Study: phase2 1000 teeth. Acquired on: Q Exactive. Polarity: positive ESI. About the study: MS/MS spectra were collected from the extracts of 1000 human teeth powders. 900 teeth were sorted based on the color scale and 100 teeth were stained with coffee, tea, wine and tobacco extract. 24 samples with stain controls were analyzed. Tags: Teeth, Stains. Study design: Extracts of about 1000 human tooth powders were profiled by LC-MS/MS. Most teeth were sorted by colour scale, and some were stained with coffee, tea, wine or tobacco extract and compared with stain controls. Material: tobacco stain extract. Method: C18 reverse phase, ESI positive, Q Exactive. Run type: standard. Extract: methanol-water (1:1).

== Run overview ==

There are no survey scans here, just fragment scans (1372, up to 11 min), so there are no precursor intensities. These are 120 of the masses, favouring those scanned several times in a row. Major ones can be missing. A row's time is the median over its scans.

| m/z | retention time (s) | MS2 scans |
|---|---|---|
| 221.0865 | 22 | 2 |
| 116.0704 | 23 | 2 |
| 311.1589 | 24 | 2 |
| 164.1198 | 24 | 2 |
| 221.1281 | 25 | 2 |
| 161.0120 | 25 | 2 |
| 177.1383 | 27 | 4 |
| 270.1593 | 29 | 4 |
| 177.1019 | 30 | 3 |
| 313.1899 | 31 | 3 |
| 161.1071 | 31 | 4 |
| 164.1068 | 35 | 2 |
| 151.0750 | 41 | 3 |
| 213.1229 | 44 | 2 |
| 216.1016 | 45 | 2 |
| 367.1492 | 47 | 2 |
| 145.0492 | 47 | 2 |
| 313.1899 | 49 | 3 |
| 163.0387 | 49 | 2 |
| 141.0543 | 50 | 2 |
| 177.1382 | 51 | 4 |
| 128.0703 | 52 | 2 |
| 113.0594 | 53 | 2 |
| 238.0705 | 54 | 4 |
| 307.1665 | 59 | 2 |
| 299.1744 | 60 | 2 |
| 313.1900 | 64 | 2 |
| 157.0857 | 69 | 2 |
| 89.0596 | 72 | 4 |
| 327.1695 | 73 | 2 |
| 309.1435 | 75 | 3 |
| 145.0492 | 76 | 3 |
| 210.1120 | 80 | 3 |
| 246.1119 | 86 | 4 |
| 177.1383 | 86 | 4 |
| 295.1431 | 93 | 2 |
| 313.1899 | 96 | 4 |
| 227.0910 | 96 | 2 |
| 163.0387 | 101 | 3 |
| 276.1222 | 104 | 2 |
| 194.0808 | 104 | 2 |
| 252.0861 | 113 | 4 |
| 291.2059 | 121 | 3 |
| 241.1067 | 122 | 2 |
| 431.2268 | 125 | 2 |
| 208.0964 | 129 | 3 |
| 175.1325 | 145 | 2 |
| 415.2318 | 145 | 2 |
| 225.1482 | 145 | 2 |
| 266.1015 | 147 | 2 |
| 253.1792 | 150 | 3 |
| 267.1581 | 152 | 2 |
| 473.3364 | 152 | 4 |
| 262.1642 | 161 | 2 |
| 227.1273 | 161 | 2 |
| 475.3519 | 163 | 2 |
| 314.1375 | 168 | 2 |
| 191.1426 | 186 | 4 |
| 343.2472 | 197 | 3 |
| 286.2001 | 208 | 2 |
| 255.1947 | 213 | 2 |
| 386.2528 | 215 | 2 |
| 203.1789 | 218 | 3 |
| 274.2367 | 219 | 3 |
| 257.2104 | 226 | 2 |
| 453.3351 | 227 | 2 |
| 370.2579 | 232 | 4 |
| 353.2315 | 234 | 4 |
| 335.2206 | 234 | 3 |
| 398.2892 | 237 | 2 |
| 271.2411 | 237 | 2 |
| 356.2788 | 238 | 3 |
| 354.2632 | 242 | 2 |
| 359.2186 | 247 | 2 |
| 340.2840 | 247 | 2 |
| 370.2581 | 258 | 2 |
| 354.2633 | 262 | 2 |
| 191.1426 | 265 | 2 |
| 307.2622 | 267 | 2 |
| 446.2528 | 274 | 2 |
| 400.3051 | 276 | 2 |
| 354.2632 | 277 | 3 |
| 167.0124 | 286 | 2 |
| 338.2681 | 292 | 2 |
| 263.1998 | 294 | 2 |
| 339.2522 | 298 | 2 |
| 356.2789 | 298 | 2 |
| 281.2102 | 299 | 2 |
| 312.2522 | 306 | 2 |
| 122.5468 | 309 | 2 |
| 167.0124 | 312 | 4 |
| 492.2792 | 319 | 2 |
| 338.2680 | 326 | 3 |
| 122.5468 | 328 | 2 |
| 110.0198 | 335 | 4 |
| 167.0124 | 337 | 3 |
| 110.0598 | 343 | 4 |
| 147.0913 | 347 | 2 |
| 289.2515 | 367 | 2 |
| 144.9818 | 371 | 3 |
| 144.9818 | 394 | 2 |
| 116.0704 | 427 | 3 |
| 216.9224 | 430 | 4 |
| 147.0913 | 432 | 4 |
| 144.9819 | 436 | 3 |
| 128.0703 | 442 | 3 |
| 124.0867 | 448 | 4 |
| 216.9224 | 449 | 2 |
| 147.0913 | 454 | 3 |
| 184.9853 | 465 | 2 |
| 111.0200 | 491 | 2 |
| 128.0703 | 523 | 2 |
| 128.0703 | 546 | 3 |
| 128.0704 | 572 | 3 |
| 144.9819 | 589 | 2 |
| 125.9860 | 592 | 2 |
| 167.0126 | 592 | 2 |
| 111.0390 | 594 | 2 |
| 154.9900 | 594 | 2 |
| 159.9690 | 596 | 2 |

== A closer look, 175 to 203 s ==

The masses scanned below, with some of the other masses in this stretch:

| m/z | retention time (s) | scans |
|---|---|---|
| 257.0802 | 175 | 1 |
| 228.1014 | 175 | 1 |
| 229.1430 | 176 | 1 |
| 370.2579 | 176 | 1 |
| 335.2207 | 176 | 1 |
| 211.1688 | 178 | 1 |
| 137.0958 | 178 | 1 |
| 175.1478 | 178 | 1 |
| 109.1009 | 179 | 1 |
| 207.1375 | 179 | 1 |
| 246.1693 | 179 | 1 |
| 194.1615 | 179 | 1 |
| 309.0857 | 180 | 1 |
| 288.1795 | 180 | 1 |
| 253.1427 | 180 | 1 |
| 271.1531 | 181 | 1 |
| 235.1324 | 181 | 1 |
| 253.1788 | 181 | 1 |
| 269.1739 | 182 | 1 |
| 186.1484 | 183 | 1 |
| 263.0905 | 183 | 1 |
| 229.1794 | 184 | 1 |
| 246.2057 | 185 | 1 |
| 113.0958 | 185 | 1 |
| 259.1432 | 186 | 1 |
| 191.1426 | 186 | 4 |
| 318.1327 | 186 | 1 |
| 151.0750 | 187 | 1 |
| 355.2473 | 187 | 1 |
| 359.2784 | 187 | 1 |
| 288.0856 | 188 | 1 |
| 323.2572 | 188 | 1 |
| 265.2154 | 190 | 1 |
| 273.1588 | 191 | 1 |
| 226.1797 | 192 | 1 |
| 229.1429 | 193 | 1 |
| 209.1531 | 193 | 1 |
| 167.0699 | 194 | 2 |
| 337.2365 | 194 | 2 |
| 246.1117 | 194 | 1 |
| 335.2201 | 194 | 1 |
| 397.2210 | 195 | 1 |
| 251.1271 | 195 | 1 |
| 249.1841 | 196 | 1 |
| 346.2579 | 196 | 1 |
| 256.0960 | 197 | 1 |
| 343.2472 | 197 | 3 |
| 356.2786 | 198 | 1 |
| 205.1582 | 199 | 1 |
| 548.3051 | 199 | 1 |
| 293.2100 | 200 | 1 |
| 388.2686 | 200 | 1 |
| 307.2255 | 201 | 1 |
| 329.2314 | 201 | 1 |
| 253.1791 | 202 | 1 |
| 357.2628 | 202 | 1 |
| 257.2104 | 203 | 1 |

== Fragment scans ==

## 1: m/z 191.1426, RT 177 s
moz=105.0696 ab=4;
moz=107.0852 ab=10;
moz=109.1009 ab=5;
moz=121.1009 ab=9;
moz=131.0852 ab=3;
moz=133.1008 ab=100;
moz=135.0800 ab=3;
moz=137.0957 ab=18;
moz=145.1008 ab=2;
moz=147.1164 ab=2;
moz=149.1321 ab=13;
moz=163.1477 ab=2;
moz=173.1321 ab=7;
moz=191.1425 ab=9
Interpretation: Composition C13H19O+; not identified further. Confidence 1.00.
Annotated peaks: 107.0852 C8H11+ loss of C5H8O | 109.1009 C8H13+ loss of C5H6O | 121.1009 C9H13+ loss of C4H6O | 133.1008 C10H13+ loss of C3H6O | 137.0957 C9H13O+ loss of C4H6 | 149.1321 C11H17+ loss of C2H2O | 173.1321 C13H17+ loss of H2O | 191.1425 precursor

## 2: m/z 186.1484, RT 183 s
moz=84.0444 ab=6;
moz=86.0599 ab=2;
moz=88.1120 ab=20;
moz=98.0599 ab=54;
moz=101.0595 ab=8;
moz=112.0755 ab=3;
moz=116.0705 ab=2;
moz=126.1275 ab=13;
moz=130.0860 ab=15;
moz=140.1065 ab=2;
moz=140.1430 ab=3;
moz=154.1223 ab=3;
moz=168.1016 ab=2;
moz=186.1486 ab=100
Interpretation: Composition C10H20NO2+; not identified further. Confidence 1.00.
Annotated peaks: 84.0444 C4H6NO+ | 86.0599 C4H8NO+ | 88.1120 C5H14N+ loss of C5H6O2 | 98.0599 C5H8NO+ loss of C5H12O | 101.0595 C5H9O2+ loss of C5H11N | 112.0755 C6H10NO+ loss of C4H10O | 126.1275 C8H16N+ loss of C2H4O2 | 130.0860 C6H12NO2+ loss of C4H8 | 140.1430 C9H18N+ loss of CH2O2 | 154.1223 C9H16NO+ loss of CH4O | 186.1486 precursor

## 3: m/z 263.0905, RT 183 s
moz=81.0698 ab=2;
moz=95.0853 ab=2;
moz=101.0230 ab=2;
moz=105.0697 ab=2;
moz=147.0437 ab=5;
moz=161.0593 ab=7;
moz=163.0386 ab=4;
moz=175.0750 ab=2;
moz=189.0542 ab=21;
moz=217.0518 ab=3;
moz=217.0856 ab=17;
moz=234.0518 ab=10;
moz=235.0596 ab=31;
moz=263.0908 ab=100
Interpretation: Composition C14H15O5+; not identified further. Confidence 0.99.
Annotated peaks: 81.0698 C6H9+ | 95.0853 C7H11+ | 101.0230 C4H5O3+ | 105.0697 C8H9+ | 147.0437 C9H7O2+ | 161.0593 C10H9O2+ | 163.0386 C9H7O3+ | 175.0750 C11H11O2+ loss of C3H4O3 | 189.0542 C11H9O3+ loss of C3H6O2 | 217.0856 C13H13O3+ loss of CH2O2 | 234.0518 C12H10O5+• | 235.0596 C12H11O5+ loss of C2H4 | 263.0908 precursor

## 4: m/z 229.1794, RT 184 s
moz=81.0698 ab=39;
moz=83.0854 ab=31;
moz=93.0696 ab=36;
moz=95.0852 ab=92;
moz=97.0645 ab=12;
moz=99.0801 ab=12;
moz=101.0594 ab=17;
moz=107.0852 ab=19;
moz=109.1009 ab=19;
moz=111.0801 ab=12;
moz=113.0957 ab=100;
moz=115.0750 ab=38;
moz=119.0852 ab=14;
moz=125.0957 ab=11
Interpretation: C13H25O3+; most likely C13H24O3 as [M+H]+. No structure assigned. Confidence 0.94.
Annotated peaks: 81.0698 C6H9+ | 83.0854 C6H11+ | 93.0696 C7H9+ | 95.0852 C7H11+ | 97.0645 C6H9O+ | 99.0801 C6H11O+ | 101.0594 C5H9O2+ | 107.0852 C8H11+ | 109.1009 C8H13+ | 111.0801 C7H11O+ | 113.0957 C7H13O+ | 115.0750 C6H11O2+ | 119.0852 C9H11+ | 125.0957 C8H13O+

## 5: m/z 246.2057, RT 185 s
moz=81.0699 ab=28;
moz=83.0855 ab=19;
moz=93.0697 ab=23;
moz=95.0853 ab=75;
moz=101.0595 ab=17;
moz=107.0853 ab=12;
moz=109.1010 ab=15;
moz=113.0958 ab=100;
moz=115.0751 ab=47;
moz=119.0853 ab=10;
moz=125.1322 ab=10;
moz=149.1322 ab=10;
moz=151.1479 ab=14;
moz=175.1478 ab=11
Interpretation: Elutes with scan 4, and together they fit one molecule, C13H24O3, as [M+H]+ there and [M+NH4]+ here. So this ion is probably C13H28NO3+.
Annotated peaks: 81.0699 C6H9+ | 83.0855 C6H11+ | 93.0697 C7H9+ | 95.0853 C7H11+ | 101.0595 C5H9O2+ | 107.0853 C8H11+ | 109.1010 C8H13+ | 113.0958 C7H13O+ | 115.0751 C6H11O2+ | 119.0853 C9H11+ | 125.1322 C9H17+ | 149.1322 C11H17+ | 151.1479 C11H19+ | 175.1478 C13H19+

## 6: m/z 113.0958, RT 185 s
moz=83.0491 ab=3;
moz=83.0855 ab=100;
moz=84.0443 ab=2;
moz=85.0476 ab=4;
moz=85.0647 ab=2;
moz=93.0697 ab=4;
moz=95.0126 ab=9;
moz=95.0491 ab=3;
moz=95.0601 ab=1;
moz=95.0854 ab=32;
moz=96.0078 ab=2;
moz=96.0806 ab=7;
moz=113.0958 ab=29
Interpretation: Composition C7H13O+; not identified further. Confidence 0.98.
Annotated peaks: 83.0855 C6H11+ loss of CH2O | 95.0854 C7H11+ loss of H2O | 113.0958 precursor

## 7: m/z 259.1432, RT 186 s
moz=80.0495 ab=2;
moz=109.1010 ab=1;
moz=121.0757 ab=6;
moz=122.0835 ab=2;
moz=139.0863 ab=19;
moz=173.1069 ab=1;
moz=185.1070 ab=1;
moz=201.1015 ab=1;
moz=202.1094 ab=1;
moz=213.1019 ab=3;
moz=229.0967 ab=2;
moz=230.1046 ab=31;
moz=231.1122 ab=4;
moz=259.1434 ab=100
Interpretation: C15H19N2O2+; most likely C15H18N2O2 as [M+H]+. No structure assigned. Confidence 0.98.
Annotated peaks: 80.0495 C5H6N+ | 121.0757 C7H9N2+ | 139.0863 C7H11N2O+ | 173.1069 C11H13N2+ loss of C4H6O2 | 213.1019 C13H13N2O+ loss of C2H6O | 229.0967 C13H13N2O2+ loss of C2H6 | 230.1046 C13H14N2O2+• | 231.1122 C13H15N2O2+ loss of C2H4 | 259.1434 precursor

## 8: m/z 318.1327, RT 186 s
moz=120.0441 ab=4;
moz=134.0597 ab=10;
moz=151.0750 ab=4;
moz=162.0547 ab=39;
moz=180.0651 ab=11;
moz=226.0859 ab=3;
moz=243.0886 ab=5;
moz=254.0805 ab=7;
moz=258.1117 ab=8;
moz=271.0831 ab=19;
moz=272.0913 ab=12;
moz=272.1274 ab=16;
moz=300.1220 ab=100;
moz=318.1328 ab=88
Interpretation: C17H20NO5+; most likely C17H19NO5 as [M+H]+. No structure assigned. Confidence 0.91.
Candidates for C17H19NO5 [M+H]+, with the chance of each: CCOc1cc(C2CC(=O)NC3=C2C(=O)OC3(C)C)ccc1O (in silico), p=21% | something else, p=79%
Annotated peaks: 134.0597 C8H8NO+ | 162.0547 C9H8NO2+ | 180.0651 C9H10NO3+ | 254.0805 C15H12NO3+ | 258.1117 C15H16NO3+ loss of C2H4O2 | 271.0831 C15H13NO4+• | 272.0913 C15H14NO4+ loss of C2H6O | 272.1274 C16H18NO3+ loss of CH2O2 | 300.1220 C17H18NO4+ loss of H2O | 318.1328 precursor

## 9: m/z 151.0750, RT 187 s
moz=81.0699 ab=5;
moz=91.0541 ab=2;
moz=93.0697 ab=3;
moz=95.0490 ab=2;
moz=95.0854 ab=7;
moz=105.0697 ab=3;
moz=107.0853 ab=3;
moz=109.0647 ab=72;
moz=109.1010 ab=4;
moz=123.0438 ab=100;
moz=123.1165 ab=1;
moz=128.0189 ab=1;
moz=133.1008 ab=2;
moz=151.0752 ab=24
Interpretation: Composition C9H11O2+; not identified further. Confidence 1.00.
Annotated peaks: 81.0699 C6H9+ loss of C3H2O2 | 95.0854 C7H11+ loss of C2O2 | 109.0647 C7H9O+ loss of C2H2O | 123.0438 C7H7O2+ loss of C2H4 | 151.0752 precursor

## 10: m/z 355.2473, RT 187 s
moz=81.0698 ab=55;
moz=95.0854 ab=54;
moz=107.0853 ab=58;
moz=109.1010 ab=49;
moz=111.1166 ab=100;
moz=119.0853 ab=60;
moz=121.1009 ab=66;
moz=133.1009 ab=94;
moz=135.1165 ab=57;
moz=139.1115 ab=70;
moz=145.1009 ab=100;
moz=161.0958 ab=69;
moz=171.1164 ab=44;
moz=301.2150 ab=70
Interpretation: Composition C20H35O5+; not identified further. Confidence 1.00.
Annotated peaks: 81.0698 C6H9+ | 95.0854 C7H11+ | 107.0853 C8H11+ | 109.1010 C8H13+ | 111.1166 C8H15+ | 119.0853 C9H11+ | 121.1009 C9H13+ | 133.1009 C10H13+ | 135.1165 C10H15+ | 139.1115 C9H15O+ | 145.1009 C11H13+ | 161.0958 C11H13O+ | 171.1164 C13H15+ | 301.2150 C20H29O2+ loss of 3 H2O

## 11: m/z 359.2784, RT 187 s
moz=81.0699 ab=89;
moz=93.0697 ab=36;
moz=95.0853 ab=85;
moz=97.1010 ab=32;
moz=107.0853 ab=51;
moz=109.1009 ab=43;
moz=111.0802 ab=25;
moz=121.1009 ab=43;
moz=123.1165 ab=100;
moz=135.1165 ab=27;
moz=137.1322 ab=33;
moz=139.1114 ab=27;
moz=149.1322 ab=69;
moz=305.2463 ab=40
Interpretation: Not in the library, but it fragments like FA 18:1;O2 offset by +44.0262 = +C2H4O. So [M+H]+ of C20H38O5. Treat the relationship as a lead only.
Annotated peaks: 81.0699 C6H9+ | 93.0697 C7H9+ | 95.0853 C7H11+ | 97.1010 C7H13+ | 107.0853 C8H11+ | 109.1009 C8H13+ | 111.0802 C7H11O+ | 121.1009 C9H13+ | 123.1165 C9H15+ | 135.1165 C10H15+ | 137.1322 C10H17+ | 139.1114 C9H15O+ | 149.1322 C11H17+ | 305.2463 C20H33O2+ loss of 3 H2O

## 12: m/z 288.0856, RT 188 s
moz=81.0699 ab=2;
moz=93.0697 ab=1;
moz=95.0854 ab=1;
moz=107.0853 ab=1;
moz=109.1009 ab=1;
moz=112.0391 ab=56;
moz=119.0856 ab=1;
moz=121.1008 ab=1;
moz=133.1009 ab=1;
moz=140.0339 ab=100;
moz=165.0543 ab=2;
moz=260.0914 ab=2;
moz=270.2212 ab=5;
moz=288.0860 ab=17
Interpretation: Formula C15H13NO5 ([M+H]+), rings plus double bonds: 10. No structure assigned.
Annotated peaks: 112.0391 C5H6NO2+ | 140.0339 C6H6NO3+ | 288.0860 precursor

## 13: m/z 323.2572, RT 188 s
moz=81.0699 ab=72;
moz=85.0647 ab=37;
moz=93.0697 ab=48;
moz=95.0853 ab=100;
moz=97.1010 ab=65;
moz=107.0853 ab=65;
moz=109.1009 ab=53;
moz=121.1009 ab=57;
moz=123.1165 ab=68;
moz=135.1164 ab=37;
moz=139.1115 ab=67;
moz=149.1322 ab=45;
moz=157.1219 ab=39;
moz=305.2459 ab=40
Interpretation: Comes out with scan 11, and the two masses fit one molecule, C20H38O5, as [M+H]+ there and [M+H-2H2O]+ here. That would make the ion C20H35O3+.
Annotated peaks: 81.0699 C6H9+ | 85.0647 C5H9O+ | 93.0697 C7H9+ | 95.0853 C7H11+ | 97.1010 C7H13+ | 107.0853 C8H11+ | 109.1009 C8H13+ | 121.1009 C9H13+ | 123.1165 C9H15+ | 135.1164 C10H15+ | 139.1115 C9H15O+ | 149.1322 C11H17+ | 157.1219 C9H17O2+ | 305.2459 C20H33O2+ loss of H2O

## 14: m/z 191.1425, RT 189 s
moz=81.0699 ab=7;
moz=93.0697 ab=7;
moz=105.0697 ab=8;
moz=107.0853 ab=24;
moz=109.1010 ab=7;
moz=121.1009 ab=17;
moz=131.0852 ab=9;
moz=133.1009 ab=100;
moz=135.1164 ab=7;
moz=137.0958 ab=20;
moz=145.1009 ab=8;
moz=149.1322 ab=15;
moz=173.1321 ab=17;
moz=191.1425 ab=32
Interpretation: Composition C13H19O+; not identified further. Confidence 1.00.
Annotated peaks: 81.0699 C6H9+ | 93.0697 C7H9+ loss of C6H10O | 105.0697 C8H9+ loss of C5H10O | 107.0853 C8H11+ loss of C5H8O | 109.1010 C8H13+ loss of C5H6O | 121.1009 C9H13+ loss of C4H6O | 131.0852 C10H11+ loss of C3H8O | 133.1009 C10H13+ loss of C3H6O | 135.1164 C10H15+ loss of C3H4O | 137.0958 C9H13O+ loss of C4H6 | 145.1009 C11H13+ loss of C2H6O | 149.1322 C11H17+ loss of C2H2O | 173.1321 C13H17+ loss of H2O | 191.1425 precursor

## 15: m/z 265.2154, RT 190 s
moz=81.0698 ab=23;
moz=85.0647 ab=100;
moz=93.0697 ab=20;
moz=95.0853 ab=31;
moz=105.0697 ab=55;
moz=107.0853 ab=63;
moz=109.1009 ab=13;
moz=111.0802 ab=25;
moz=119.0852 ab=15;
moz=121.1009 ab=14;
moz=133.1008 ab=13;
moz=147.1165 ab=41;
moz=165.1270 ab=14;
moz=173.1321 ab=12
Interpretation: Composition C17H29O2+; not identified further. Confidence 0.99.
Annotated peaks: 81.0698 C6H9+ | 85.0647 C5H9O+ | 93.0697 C7H9+ | 95.0853 C7H11+ | 105.0697 C8H9+ | 107.0853 C8H11+ | 109.1009 C8H13+ | 111.0802 C7H11O+ | 119.0852 C9H11+ | 121.1009 C9H13+ | 133.1008 C10H13+ | 147.1165 C11H15+ | 165.1270 C11H17O+

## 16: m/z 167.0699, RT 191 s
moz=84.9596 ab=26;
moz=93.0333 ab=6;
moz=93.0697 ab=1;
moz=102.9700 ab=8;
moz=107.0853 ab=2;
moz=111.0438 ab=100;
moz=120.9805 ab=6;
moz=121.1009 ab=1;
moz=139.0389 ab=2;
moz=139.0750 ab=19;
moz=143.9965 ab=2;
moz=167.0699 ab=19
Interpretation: Composition C9H11O3+; not identified further. Confidence 1.00.
Annotated peaks: 93.0333 C6H5O+ loss of C3H6O2 | 111.0438 C6H7O2+ loss of C3H4O | 139.0750 C8H11O2+ loss of CO | 167.0699 precursor

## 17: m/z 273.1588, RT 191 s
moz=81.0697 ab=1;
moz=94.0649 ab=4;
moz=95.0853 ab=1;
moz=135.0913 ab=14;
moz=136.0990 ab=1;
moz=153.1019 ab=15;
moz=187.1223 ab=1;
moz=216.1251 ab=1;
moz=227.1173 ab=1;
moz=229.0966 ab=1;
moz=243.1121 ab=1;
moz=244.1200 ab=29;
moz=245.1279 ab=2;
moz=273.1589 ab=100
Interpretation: Tentative composition C16H21N2O2+. Another ion of the same compound would help confirm this. Confidence 0.62.
Annotated peaks: 94.0649 C6H8N+ | 135.0913 C8H11N2+ | 153.1019 C8H13N2O+ | 227.1173 C14H15N2O+ loss of C2H6O | 243.1121 C14H15N2O2+ loss of C2H6 | 244.1200 C14H16N2O2+• | 245.1279 C14H17N2O2+ loss of C2H4 | 273.1589 precursor

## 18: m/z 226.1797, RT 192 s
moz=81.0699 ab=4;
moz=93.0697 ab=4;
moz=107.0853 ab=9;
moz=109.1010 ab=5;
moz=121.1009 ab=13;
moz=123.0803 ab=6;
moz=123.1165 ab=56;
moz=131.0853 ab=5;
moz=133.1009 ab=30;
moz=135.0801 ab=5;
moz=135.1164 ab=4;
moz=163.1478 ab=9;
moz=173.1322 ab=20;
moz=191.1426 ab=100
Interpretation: C13H24NO2+; most likely C13H20O2 as [M+NH4]+. No structure assigned. Confidence 0.95.
Candidates for C13H20O2 [M+NH4]+, with the chance of each: CC(=O)C=CC12OC1(C)CCCC2(C)C, p=14% | 2,6-dimethyl-10-oxoundeca-2,6-dienal, CC(=O)CCC=C(C)CCC=C(C)C=O, p=4% | 8-(3,3-dimethyloxiran-2-yl)-6-methylocta-3,5-dien-2-one, CC(=O)C=CC=C(C)CCC1OC1(C)C, p=3% | CC(=O)CCC1C(C)=CCC(=O)C1(C)C (in silico), p=3% | something else, p=76%
Annotated peaks: 81.0699 C6H9+ | 93.0697 C7H9+ | 107.0853 C8H11+ | 109.1010 C8H13+ | 121.1009 C9H13+ | 123.0803 C8H11O+ | 123.1165 C9H15+ | 131.0853 C10H11+ | 133.1009 C10H13+ | 135.1164 C10H15+ loss of C3H9NO2 | 163.1478 C12H19+ loss of CH5NO2 | 173.1322 C13H17+ loss of 2 H2O + NH3 | 191.1426 C13H19O+ loss of H2O + NH3

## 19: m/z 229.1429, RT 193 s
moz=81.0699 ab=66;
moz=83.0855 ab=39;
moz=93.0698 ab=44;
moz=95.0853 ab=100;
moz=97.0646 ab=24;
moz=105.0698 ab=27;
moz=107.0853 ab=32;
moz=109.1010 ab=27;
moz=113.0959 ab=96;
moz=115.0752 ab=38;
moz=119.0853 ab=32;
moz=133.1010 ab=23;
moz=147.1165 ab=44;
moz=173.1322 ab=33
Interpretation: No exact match. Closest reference: Brassylic acid, O=C(O)CCCCCCCCCCCC(=O)O ([M+H-H2O]+ 227.1642), shifted by +1.9793 (+O -CH2). Ion formula C12H21O4+. The link is tentative.
Annotated peaks: 81.0699 C6H9+ | 83.0855 C6H11+ | 93.0698 C7H9+ | 95.0853 C7H11+ | 97.0646 C6H9O+ | 105.0698 C8H9+ | 107.0853 C8H11+ | 109.1010 C8H13+ | 113.0959 C7H13O+ | 115.0752 C6H11O2+ | 119.0853 C9H11+ | 147.1165 C11H15+

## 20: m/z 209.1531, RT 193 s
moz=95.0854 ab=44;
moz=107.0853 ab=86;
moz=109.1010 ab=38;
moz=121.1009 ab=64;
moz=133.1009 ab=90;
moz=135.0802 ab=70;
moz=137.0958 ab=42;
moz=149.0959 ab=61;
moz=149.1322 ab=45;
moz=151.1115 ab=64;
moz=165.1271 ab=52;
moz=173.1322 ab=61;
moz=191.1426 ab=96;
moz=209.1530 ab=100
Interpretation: Composition C13H21O2+; not identified further. Confidence 1.00.
Annotated peaks: 95.0854 C7H11+ | 107.0853 C8H11+ | 109.1010 C8H13+ | 121.1009 C9H13+ loss of C4H8O2 | 133.1009 C10H13+ loss of C3H8O2 | 135.0802 C9H11O+ loss of C4H10O | 137.0958 C9H13O+ loss of C4H8O | 149.0959 C10H13O+ loss of C3H8O | 149.1322 C11H17+ loss of C2H4O2 | 151.1115 C10H15O+ loss of C3H6O | 165.1271 C11H17O+ loss of C2H4O | 173.1322 C13H17+ loss of 2 H2O | 191.1426 C13H19O+ loss of H2O | 209.1530 precursor

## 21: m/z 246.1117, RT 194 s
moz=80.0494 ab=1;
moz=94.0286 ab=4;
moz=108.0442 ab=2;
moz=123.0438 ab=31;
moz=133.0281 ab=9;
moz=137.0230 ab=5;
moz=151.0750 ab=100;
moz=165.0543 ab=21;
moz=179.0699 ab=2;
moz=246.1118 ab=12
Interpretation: Composition C14H16NO3+; not identified further. Confidence 1.00.
Annotated peaks: 94.0286 C5H4NO+ | 123.0438 C7H7O2+ | 133.0281 C8H5O2+ | 137.0230 C7H5O3+ | 151.0750 C9H11O2+ loss of C5H5NO | 165.0543 C9H9O3+ loss of C5H7N | 246.1118 precursor

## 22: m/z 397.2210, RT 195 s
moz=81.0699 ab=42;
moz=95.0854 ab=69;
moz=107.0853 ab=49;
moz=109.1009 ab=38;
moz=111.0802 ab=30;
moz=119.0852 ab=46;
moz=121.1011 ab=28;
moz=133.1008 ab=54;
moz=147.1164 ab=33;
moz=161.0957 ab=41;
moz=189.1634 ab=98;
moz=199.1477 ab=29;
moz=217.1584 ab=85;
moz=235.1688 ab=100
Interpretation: C21H33O7+; most likely C21H32O7 as [M+H]+. No structure assigned. Confidence 0.94.
Annotated peaks: 81.0699 C6H9+ | 95.0854 C7H11+ | 107.0853 C8H11+ | 109.1009 C8H13+ | 111.0802 C7H11O+ | 119.0852 C9H11+ | 121.1011 C9H13+ | 133.1008 C10H13+ | 147.1164 C11H15+ | 161.0957 C11H13O+ | 189.1634 C14H21+ | 199.1477 C15H19+ | 217.1584 C15H21O+ | 235.1688 C15H23O2+

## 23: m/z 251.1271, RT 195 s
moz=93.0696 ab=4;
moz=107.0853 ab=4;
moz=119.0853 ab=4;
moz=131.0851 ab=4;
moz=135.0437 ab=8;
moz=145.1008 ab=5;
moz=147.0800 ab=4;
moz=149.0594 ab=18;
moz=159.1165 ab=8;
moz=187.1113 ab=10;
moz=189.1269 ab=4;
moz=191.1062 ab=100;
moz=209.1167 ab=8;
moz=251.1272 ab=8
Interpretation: C14H19O4+; most likely C14H18O4 as [M+H]+. No structure assigned. Confidence 0.81.
Annotated peaks: 107.0853 C8H11+ | 135.0437 C8H7O2+ | 145.1008 C11H13+ | 149.0594 C9H9O2+ | 159.1165 C12H15+ loss of C2H4O4 | 187.1113 C13H15O+ loss of CH2O2 + H2O | 191.1062 C12H15O2+ loss of C2H4O2 | 209.1167 C12H17O3+ loss of C2H2O | 251.1272 precursor

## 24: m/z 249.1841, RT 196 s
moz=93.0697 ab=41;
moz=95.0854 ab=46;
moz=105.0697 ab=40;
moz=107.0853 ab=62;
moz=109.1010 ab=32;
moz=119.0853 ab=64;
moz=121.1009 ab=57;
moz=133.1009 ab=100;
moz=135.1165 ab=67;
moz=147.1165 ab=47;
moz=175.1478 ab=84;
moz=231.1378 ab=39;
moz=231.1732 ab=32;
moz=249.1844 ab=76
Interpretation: Composition C16H25O2+; not identified further. Confidence 1.00.
Annotated peaks: 93.0697 C7H9+ | 95.0854 C7H11+ | 105.0697 C8H9+ | 107.0853 C8H11+ | 109.1010 C8H13+ | 119.0853 C9H11+ | 121.1009 C9H13+ | 133.1009 C10H13+ | 135.1165 C10H15+ | 147.1165 C11H15+ | 175.1478 C13H19+ loss of C3H6O2 | 231.1732 C16H23O+ loss of H2O | 249.1844 precursor

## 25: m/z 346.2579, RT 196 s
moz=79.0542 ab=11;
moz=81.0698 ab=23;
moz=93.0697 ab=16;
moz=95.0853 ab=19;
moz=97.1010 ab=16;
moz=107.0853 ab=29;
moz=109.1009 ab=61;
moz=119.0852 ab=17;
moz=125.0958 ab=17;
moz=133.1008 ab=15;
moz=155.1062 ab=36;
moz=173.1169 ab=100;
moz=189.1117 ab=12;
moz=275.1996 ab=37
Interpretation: C18H36NO5+; most likely C18H32O5 as [M+NH4]+. No structure assigned. Confidence 0.98.
Annotated peaks: 79.0542 C6H7+ | 81.0698 C6H9+ | 93.0697 C7H9+ | 95.0853 C7H11+ | 97.1010 C7H13+ | 107.0853 C8H11+ | 109.1009 C8H13+ | 119.0852 C9H11+ | 125.0958 C8H13O+ | 133.1008 C10H13+ | 155.1062 C9H15O2+ | 173.1169 C9H17O3+ | 189.1117 C9H17O4+ | 275.1996 C18H27O2+

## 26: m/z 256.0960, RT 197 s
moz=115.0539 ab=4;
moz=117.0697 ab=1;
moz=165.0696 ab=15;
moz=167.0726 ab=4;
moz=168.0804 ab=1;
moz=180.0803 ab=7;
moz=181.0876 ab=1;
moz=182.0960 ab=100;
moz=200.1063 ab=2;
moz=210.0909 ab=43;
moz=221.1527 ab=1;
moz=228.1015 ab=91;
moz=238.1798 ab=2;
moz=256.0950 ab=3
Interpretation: C15H14NO3+; most likely C15H13NO3 as [M+H]+. No structure assigned. Confidence 0.80.
Candidates for C15H13NO3 [M+H]+, with the chance of each: O=Cc1ccc2n1C(Cc1ccccc1)C(=O)OC2, p=31% | something else, p=69%
Annotated peaks: 165.0696 C13H9+ loss of C2H5NO3 | 180.0803 C13H10N+ loss of C2H4O3 | 182.0960 C13H12N+ loss of C2H2O3 | 210.0909 C14H12NO+ loss of CH2O2 | 228.1015 C14H14NO2+ loss of CO | 256.0950 precursor

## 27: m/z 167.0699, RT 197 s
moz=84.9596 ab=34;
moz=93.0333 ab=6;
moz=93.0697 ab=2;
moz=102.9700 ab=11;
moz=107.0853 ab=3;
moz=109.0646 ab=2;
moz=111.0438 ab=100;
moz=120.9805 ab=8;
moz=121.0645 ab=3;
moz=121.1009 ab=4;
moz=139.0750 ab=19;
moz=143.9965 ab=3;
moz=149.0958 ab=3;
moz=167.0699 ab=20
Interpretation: Tentatively 3-Ethoxy-4-hydroxybenzaldehyde, CCOc1cc(C=O)ccc1O or a related isomer (C9H10O3, [M+H]+). Confidence 0.66.
Candidates for C9H10O3 [M+H]+, with the chance of each: 3-Ethoxy-4-hydroxybenzaldehyde, CCOc1cc(C=O)ccc1O, p=44% | 3-phenyllactic acid, O=C(O)C(O)Cc1ccccc1, p=9% | something else, p=47%
Annotated peaks: 93.0333 C6H5O+ loss of C3H6O2 | 111.0438 C6H7O2+ loss of C3H4O | 139.0750 C8H11O2+ loss of CO | 167.0699 precursor

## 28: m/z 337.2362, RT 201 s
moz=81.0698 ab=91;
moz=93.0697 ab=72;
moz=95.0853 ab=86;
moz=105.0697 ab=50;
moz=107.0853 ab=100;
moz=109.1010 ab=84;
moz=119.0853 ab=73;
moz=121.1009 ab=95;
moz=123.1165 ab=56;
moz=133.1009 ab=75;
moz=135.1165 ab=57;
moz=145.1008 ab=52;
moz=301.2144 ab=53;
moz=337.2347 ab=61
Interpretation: Composition C20H33O4+; not identified further. Confidence 1.00.
Annotated peaks: 81.0698 C6H9+ | 93.0697 C7H9+ | 95.0853 C7H11+ | 105.0697 C8H9+ | 107.0853 C8H11+ | 109.1010 C8H13+ | 119.0853 C9H11+ | 121.1009 C9H13+ | 123.1165 C9H15+ | 133.1009 C10H13+ | 135.1165 C10H15+ | 145.1008 C11H13+ | 337.2347 precursor

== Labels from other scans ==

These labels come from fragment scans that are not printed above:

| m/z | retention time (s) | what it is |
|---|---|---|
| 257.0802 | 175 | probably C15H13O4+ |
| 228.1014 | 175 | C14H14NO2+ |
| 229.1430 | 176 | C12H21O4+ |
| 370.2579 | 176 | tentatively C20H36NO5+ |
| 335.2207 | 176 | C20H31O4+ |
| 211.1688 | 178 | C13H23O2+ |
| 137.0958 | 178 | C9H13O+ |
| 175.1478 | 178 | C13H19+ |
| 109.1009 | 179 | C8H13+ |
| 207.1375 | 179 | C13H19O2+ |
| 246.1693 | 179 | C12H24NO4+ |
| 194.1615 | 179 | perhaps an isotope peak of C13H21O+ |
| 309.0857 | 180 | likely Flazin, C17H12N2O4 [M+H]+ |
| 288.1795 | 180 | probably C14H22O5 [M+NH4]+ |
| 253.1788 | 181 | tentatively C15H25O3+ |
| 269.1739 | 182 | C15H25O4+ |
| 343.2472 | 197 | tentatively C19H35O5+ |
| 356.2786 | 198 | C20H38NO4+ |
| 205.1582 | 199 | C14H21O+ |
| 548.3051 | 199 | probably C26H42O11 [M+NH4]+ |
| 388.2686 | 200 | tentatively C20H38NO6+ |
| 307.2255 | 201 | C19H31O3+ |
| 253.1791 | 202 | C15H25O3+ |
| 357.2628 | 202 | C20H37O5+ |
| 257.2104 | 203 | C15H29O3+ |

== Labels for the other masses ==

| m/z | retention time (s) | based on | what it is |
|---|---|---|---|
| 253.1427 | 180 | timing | probably [M+H-H2O]+ of the molecule that gives 288.1795 (C14H22O5) |
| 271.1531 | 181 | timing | probably [M+H]+ of the molecule that gives 288.1795 (C14H22O5) |
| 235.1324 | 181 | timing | probably [M+H-2H2O]+ of the molecule that gives 288.1795 (C14H22O5) |
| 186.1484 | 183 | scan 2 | C10H20NO2+ |
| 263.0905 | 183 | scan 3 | C14H15O5+ |
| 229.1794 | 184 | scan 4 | probably C13H24O3 [M+H]+ |
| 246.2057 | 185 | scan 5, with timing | probably [M+NH4]+ of the molecule that gives 229.1794 (C13H24O3) |
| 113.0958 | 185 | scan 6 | C7H13O+ |
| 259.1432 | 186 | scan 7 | probably C15H18N2O2 [M+H]+ |
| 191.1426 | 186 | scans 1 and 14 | C13H19O+ |
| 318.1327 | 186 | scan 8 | probably C17H19NO5 [M+H]+ |
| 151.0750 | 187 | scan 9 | C9H11O2+ |
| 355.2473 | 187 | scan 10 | C20H35O5+ |
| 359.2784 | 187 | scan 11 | probably C20H38O5 [M+H]+ |
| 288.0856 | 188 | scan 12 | probably C15H13NO5 [M+H]+ |
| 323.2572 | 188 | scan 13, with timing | probably [M+H-2H2O]+ of the molecule that gives 359.2784 (C20H38O5) |
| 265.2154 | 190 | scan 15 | C17H29O2+ |
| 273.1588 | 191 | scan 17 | tentatively C16H21N2O2+ |
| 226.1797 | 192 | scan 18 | probably C13H20O2 [M+NH4]+ |
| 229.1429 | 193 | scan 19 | C12H21O4+ |
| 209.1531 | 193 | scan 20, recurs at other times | C13H21O2+ (perhaps background, or a peak's tail) |
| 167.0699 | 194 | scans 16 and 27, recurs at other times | tentatively 3-Ethoxy-4-hydroxybenzaldehyde or an isomer, C9H10O3 [M+H]+ (perhaps background, or a peak's tail) |
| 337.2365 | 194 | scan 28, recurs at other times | C20H33O4+ (perhaps background, or a peak's tail) |
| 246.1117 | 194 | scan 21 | C14H16NO3+ |
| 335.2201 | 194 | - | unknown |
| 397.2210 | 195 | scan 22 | probably C21H32O7 [M+H]+ |
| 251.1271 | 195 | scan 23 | probably C14H18O4 [M+H]+ |
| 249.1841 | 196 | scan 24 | C16H25O2+ |
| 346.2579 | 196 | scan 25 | probably C18H32O5 [M+NH4]+ |
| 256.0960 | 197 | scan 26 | probably C15H13NO3 [M+H]+ |
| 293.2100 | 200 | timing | probably [M+H-2H2O]+ of the molecule that gives 346.2579 (C18H32O5) |
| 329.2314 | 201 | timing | probably [M+H]+ of the molecule that gives 346.2579 (C18H32O5) |

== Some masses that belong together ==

- At 180 s, 4 masses probably come from one molecule, C14H22O5: 288.1795 [M+NH4]+, 271.1531 [M+H]+, 253.1427 [M+H-H2O]+ and 235.1324 [M+H-2H2O]+.
- At 184 s, 2 masses probably come from one molecule, C13H24O3: 229.1794 [M+H]+ and 246.2057 [M+NH4]+.
- At 187 s, 2 masses probably come from one molecule, C20H38O5: 359.2784 [M+H]+ and 323.2572 [M+H-2H2O]+.
- At 196 s, 3 masses probably come from one molecule, C18H32O5: 346.2579 [M+NH4]+, 329.2314 [M+H]+ and 293.2100 [M+H-2H2O]+.